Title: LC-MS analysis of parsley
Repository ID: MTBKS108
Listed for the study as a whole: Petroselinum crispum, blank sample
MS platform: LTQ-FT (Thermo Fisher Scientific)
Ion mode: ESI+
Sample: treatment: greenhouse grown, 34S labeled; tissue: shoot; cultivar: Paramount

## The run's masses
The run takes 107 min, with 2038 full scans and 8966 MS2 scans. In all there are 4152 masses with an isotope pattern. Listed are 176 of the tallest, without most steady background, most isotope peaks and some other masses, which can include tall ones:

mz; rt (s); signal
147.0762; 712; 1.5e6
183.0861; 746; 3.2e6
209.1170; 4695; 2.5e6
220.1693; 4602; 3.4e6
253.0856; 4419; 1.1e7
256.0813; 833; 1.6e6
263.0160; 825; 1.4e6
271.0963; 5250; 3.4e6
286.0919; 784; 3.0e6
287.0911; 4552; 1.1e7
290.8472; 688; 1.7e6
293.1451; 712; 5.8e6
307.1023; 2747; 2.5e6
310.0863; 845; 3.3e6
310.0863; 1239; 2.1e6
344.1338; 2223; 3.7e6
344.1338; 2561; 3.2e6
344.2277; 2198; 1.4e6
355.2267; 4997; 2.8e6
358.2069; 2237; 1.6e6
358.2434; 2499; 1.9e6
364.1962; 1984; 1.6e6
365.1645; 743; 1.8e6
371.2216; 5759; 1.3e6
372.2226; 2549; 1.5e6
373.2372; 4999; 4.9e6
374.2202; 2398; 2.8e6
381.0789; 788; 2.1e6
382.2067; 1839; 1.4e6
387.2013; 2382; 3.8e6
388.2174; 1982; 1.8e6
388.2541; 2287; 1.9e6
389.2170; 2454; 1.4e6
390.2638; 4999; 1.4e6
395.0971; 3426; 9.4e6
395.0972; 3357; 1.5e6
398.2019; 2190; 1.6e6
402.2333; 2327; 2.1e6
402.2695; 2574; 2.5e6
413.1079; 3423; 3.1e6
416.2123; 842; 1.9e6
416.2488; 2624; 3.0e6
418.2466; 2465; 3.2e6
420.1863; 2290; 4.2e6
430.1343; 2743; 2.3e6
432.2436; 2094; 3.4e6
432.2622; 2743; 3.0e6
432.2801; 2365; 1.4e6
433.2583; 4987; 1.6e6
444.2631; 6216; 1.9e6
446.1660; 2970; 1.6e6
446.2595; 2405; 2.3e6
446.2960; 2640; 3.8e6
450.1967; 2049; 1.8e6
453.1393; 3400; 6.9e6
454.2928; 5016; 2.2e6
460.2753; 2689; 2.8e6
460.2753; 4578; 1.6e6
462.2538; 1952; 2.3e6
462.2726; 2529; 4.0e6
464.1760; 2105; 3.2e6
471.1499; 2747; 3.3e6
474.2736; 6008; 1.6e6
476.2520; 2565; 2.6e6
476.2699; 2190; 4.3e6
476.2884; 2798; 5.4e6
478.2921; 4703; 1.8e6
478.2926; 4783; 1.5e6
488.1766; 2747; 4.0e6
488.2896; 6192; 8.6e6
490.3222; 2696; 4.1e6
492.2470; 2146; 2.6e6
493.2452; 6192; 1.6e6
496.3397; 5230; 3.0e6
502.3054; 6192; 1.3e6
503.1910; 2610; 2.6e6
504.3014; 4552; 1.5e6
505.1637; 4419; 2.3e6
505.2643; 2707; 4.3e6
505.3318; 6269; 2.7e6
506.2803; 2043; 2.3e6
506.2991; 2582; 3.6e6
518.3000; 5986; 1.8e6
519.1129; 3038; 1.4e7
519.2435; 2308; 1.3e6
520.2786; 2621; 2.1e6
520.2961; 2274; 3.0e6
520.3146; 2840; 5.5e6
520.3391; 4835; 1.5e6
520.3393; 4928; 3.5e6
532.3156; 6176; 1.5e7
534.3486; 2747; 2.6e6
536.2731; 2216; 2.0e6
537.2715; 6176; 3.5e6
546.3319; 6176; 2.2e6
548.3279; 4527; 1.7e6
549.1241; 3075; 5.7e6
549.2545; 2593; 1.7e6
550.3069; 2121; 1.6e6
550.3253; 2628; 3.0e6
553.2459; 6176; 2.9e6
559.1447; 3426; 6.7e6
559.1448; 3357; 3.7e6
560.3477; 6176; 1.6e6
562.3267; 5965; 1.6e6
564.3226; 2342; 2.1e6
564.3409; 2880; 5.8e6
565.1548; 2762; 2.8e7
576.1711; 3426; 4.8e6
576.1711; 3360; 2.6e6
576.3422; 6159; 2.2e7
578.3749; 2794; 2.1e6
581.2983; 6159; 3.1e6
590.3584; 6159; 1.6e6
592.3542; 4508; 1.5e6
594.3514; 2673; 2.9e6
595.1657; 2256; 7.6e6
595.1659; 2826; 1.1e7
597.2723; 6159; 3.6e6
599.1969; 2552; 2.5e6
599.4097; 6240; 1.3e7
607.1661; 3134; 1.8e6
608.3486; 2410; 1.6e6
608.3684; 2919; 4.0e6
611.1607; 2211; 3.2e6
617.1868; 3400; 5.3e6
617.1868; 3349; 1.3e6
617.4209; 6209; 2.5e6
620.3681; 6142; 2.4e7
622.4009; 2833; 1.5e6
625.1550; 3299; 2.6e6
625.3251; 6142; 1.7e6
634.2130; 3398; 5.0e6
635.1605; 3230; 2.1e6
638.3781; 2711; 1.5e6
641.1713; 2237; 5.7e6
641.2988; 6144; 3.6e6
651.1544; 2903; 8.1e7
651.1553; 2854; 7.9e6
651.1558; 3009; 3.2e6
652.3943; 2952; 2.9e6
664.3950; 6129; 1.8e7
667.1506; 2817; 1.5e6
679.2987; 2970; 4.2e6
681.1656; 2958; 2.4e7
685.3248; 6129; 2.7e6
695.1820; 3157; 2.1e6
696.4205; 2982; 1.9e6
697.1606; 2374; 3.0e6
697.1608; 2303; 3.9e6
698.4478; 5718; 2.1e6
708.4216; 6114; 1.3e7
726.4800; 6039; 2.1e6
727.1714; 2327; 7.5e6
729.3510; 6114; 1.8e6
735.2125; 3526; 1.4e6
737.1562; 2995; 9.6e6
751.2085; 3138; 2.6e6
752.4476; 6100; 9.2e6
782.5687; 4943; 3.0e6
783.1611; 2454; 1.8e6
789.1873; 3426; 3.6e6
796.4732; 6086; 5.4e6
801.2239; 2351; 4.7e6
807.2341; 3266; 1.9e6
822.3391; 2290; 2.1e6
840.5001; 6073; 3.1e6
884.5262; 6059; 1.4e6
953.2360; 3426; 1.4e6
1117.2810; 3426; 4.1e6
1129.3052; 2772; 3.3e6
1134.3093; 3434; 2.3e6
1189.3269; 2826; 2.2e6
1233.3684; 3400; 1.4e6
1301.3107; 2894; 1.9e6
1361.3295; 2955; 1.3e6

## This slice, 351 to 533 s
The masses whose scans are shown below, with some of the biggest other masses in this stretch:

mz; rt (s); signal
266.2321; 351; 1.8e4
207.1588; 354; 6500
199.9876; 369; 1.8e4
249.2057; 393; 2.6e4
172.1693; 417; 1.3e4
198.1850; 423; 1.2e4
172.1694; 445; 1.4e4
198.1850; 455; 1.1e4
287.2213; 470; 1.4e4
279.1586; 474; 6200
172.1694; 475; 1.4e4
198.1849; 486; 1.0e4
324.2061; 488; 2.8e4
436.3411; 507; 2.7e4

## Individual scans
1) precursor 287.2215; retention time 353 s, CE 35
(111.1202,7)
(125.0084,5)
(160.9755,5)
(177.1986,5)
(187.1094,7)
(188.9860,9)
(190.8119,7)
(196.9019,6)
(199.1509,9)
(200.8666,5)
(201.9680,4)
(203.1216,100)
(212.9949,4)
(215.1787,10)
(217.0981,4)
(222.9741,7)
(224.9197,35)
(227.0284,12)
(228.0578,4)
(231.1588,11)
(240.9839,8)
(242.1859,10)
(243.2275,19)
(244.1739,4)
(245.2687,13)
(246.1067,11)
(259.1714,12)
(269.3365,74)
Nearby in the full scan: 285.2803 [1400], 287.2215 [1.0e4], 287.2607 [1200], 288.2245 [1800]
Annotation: Best ion formula, uncertain: C16H31O4+. Some main peaks are unassigned, so the spectrum may be mixed.

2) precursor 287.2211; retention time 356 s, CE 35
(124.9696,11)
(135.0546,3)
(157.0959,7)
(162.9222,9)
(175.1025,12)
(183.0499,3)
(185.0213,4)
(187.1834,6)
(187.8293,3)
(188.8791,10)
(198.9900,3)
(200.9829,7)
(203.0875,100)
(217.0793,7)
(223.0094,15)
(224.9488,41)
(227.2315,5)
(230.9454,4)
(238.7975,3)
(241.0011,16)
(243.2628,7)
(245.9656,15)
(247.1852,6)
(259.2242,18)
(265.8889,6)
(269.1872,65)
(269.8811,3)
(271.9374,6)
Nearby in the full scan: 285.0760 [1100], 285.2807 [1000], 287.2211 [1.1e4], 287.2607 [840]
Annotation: Best ion formula, uncertain: C16H31O4+. This scan alone may not settle the call. Some main peaks are unassigned, so the spectrum may be mixed.

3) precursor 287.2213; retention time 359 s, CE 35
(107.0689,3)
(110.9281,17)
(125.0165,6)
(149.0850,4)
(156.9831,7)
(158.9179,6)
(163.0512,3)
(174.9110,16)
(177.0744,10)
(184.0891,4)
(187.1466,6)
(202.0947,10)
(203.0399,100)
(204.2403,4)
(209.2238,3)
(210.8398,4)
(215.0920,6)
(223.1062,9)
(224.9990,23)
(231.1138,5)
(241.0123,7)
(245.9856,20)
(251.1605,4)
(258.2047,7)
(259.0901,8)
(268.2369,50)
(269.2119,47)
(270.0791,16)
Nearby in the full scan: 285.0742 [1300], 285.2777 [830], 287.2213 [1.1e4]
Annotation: Best ion formula, uncertain: C16H31O4+. Some main peaks are unassigned, so the spectrum may be mixed.

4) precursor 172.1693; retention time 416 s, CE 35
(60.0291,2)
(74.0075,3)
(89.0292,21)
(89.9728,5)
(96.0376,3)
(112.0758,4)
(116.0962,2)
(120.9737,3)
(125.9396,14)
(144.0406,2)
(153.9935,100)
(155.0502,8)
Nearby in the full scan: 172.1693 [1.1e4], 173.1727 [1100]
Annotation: Best ion formula, uncertain: C10H22NO+. Some main peaks are unassigned, so the spectrum may be mixed.

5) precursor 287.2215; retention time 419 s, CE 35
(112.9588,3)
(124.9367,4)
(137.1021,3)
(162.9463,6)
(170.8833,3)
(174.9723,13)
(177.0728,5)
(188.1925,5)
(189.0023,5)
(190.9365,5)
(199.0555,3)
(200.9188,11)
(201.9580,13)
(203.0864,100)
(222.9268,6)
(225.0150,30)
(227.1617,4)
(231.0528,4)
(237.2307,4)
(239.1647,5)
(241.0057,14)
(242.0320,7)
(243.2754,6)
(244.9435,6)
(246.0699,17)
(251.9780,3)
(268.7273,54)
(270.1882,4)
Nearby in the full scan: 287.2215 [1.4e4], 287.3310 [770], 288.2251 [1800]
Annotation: Best ion formula, uncertain: C16H31O4+. Some main peaks are unassigned, so the spectrum may be mixed.

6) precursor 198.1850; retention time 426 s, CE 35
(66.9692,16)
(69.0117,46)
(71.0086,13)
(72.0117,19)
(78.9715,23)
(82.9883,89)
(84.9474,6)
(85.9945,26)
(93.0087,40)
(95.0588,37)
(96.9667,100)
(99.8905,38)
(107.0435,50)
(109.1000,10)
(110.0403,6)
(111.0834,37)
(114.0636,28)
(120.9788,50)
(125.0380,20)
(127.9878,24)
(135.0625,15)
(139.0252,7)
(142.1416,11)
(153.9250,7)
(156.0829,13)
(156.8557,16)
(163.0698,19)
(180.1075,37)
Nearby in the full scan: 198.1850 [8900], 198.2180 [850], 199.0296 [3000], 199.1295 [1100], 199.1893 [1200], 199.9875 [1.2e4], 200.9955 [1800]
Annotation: Best ion formula, uncertain: C12H24NO+. Some main peaks are unassigned, so the spectrum may be mixed.

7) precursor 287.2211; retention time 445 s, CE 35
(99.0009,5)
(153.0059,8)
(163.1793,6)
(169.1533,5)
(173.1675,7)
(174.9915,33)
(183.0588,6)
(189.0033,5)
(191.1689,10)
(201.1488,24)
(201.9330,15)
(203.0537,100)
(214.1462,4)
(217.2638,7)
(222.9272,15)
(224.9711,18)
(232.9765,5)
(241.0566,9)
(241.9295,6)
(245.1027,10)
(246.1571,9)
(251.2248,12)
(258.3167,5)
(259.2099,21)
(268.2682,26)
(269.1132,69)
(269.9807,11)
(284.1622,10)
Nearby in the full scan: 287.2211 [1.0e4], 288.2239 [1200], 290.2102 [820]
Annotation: Best ion formula, uncertain: C16H31O4+. Some main peaks are unassigned, so the spectrum may be mixed.

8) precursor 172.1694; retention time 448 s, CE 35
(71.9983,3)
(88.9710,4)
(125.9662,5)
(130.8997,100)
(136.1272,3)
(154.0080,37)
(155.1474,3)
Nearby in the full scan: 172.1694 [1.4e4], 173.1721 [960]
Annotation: Best ion formula, uncertain: C10H22NO+. This scan alone may not settle the call. Some main peaks are unassigned, so the spectrum may be mixed.

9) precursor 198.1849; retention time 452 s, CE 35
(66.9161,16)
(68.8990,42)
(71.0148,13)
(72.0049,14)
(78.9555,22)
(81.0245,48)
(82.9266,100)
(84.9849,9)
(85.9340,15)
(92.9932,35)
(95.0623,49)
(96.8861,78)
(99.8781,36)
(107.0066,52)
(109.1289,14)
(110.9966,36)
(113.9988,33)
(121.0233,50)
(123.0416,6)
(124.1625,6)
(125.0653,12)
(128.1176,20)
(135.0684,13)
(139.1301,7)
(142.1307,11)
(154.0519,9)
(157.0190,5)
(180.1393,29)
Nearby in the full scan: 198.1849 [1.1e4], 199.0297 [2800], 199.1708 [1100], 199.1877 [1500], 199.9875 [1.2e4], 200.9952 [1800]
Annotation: Best ion formula, uncertain: C12H24NO+. Some main peaks are unassigned, so the spectrum may be mixed.

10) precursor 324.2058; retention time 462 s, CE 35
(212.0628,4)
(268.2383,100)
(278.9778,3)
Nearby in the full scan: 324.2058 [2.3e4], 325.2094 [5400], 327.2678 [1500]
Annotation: Best ion formula, uncertain: C20H26N3O+. This scan alone may not settle the call. Some main peaks are unassigned, so the spectrum may be mixed.

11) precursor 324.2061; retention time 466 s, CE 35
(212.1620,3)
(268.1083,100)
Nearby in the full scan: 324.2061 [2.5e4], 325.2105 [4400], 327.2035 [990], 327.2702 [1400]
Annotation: Best ion formula, uncertain: C20H26N3O+. This scan alone may not settle the call. Some main peaks are unassigned, so the spectrum may be mixed.

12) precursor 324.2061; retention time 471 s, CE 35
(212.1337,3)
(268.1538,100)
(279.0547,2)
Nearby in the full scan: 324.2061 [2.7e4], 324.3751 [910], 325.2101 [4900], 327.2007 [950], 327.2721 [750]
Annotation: Best ion formula, uncertain: C20H26N3O+. This scan alone may not settle the call. Some main peaks are unassigned, so the spectrum may be mixed.

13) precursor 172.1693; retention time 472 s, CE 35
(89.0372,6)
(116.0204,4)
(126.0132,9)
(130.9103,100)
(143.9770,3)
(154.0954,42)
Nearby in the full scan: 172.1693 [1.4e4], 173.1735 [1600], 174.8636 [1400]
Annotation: Best ion formula, uncertain: C10H22NO+. Some main peaks are unassigned, so the spectrum may be mixed.

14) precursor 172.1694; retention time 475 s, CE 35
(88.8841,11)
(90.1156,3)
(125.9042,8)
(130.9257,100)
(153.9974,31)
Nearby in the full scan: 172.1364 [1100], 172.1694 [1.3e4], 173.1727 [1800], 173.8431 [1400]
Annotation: Best ion formula, uncertain: C10H22NO+. This scan alone may not settle the call. Some main peaks are unassigned, so the spectrum may be mixed.

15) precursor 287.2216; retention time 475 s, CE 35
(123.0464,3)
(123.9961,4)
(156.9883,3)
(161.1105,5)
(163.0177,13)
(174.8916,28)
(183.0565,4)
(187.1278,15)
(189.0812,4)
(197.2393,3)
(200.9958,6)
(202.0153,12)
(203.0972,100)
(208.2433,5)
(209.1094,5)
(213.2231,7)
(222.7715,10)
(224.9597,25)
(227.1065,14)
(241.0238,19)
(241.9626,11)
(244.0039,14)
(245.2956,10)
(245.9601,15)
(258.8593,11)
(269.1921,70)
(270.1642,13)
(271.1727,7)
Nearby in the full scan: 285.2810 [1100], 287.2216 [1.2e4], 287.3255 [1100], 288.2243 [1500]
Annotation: Best ion formula, uncertain: C16H31O4+. Some main peaks are unassigned, so the spectrum may be mixed.

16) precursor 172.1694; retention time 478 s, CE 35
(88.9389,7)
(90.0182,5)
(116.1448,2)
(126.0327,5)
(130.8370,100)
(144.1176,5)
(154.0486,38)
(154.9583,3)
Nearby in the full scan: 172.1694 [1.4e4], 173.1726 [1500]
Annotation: Best ion formula, uncertain: C10H22NO+. Some main peaks are unassigned, so the spectrum may be mixed.

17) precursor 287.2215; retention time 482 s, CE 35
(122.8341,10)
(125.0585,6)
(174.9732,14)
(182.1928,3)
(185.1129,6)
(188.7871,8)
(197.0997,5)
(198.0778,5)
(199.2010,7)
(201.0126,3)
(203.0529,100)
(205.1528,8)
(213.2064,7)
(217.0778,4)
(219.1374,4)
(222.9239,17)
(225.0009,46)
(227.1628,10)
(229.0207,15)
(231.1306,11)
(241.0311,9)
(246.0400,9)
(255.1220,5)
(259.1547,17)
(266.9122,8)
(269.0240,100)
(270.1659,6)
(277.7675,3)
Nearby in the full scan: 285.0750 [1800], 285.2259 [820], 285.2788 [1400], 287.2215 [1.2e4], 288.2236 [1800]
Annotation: Best ion formula, uncertain: C16H31O4+. Some main peaks are unassigned, so the spectrum may be mixed.

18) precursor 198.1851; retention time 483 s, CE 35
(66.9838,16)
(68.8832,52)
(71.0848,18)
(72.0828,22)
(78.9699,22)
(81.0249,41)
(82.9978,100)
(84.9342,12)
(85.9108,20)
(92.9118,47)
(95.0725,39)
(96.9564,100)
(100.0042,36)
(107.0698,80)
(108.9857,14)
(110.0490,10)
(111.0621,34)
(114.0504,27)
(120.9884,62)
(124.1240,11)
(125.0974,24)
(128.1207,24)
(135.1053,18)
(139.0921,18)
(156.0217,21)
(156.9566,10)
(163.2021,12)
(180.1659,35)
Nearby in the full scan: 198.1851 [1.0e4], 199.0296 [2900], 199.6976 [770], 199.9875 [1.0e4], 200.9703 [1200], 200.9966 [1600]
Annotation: Best ion formula, uncertain: C12H24NO+. Some main peaks are unassigned, so the spectrum may be mixed.

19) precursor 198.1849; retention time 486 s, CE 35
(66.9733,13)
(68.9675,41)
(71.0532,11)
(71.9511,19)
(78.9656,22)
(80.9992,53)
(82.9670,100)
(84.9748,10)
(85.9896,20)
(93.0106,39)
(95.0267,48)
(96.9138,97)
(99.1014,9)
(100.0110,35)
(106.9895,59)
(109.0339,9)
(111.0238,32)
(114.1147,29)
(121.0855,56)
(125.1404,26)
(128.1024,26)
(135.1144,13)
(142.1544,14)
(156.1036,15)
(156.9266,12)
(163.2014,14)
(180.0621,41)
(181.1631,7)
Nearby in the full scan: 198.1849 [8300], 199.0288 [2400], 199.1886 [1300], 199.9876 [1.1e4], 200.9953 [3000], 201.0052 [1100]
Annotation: Best ion formula, uncertain: C12H24NO+. Some main peaks are unassigned, so the spectrum may be mixed.

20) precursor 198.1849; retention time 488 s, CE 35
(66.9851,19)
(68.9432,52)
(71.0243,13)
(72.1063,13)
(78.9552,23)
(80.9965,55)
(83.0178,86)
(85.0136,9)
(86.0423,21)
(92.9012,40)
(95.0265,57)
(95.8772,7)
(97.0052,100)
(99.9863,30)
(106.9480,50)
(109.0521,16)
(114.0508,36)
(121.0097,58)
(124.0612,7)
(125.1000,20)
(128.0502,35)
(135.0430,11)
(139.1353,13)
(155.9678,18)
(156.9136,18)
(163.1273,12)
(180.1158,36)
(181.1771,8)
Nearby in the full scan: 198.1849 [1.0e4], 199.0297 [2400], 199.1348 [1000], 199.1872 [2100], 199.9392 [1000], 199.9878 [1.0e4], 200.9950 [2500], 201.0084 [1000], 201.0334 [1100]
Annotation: Best ion formula, uncertain: C12H24NO+. This scan alone may not settle the call. Some main peaks are unassigned, so the spectrum may be mixed.

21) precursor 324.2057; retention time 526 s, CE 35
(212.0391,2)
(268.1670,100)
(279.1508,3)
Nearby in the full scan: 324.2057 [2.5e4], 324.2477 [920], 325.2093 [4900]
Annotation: Best ion formula, uncertain: C20H26N3O+. This scan alone may not settle the call.

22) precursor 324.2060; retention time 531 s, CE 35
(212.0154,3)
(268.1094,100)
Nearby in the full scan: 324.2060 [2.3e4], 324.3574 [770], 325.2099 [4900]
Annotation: Best ion formula, uncertain: C20H26N3O+. This scan alone may not settle the call. Some main peaks are unassigned, so the spectrum may be mixed.

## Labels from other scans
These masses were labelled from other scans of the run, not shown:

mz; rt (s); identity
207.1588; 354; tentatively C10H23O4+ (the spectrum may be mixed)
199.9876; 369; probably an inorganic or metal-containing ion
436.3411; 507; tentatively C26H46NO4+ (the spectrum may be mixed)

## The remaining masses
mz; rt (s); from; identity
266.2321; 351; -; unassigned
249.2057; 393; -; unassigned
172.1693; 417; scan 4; tentatively C10H22NO+ (the spectrum may be mixed)
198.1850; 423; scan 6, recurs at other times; tentatively C12H24NO+ (the spectrum may be mixed) (perhaps background, or a peak's tail)
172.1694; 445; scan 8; tentatively C10H22NO+ (the spectrum may be mixed)
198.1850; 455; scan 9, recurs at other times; tentatively C12H24NO+ (the spectrum may be mixed) (perhaps background, or a peak's tail)
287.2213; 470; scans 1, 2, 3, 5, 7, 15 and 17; tentatively C16H31O4+ (the spectrum may be mixed)
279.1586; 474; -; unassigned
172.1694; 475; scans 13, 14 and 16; tentatively C10H22NO+ (the spectrum may be mixed)
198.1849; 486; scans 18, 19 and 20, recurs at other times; tentatively C12H24NO+ (the spectrum may be mixed) (perhaps background, or a peak's tail)
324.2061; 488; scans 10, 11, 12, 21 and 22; tentatively C20H26N3O+ (the spectrum may be mixed)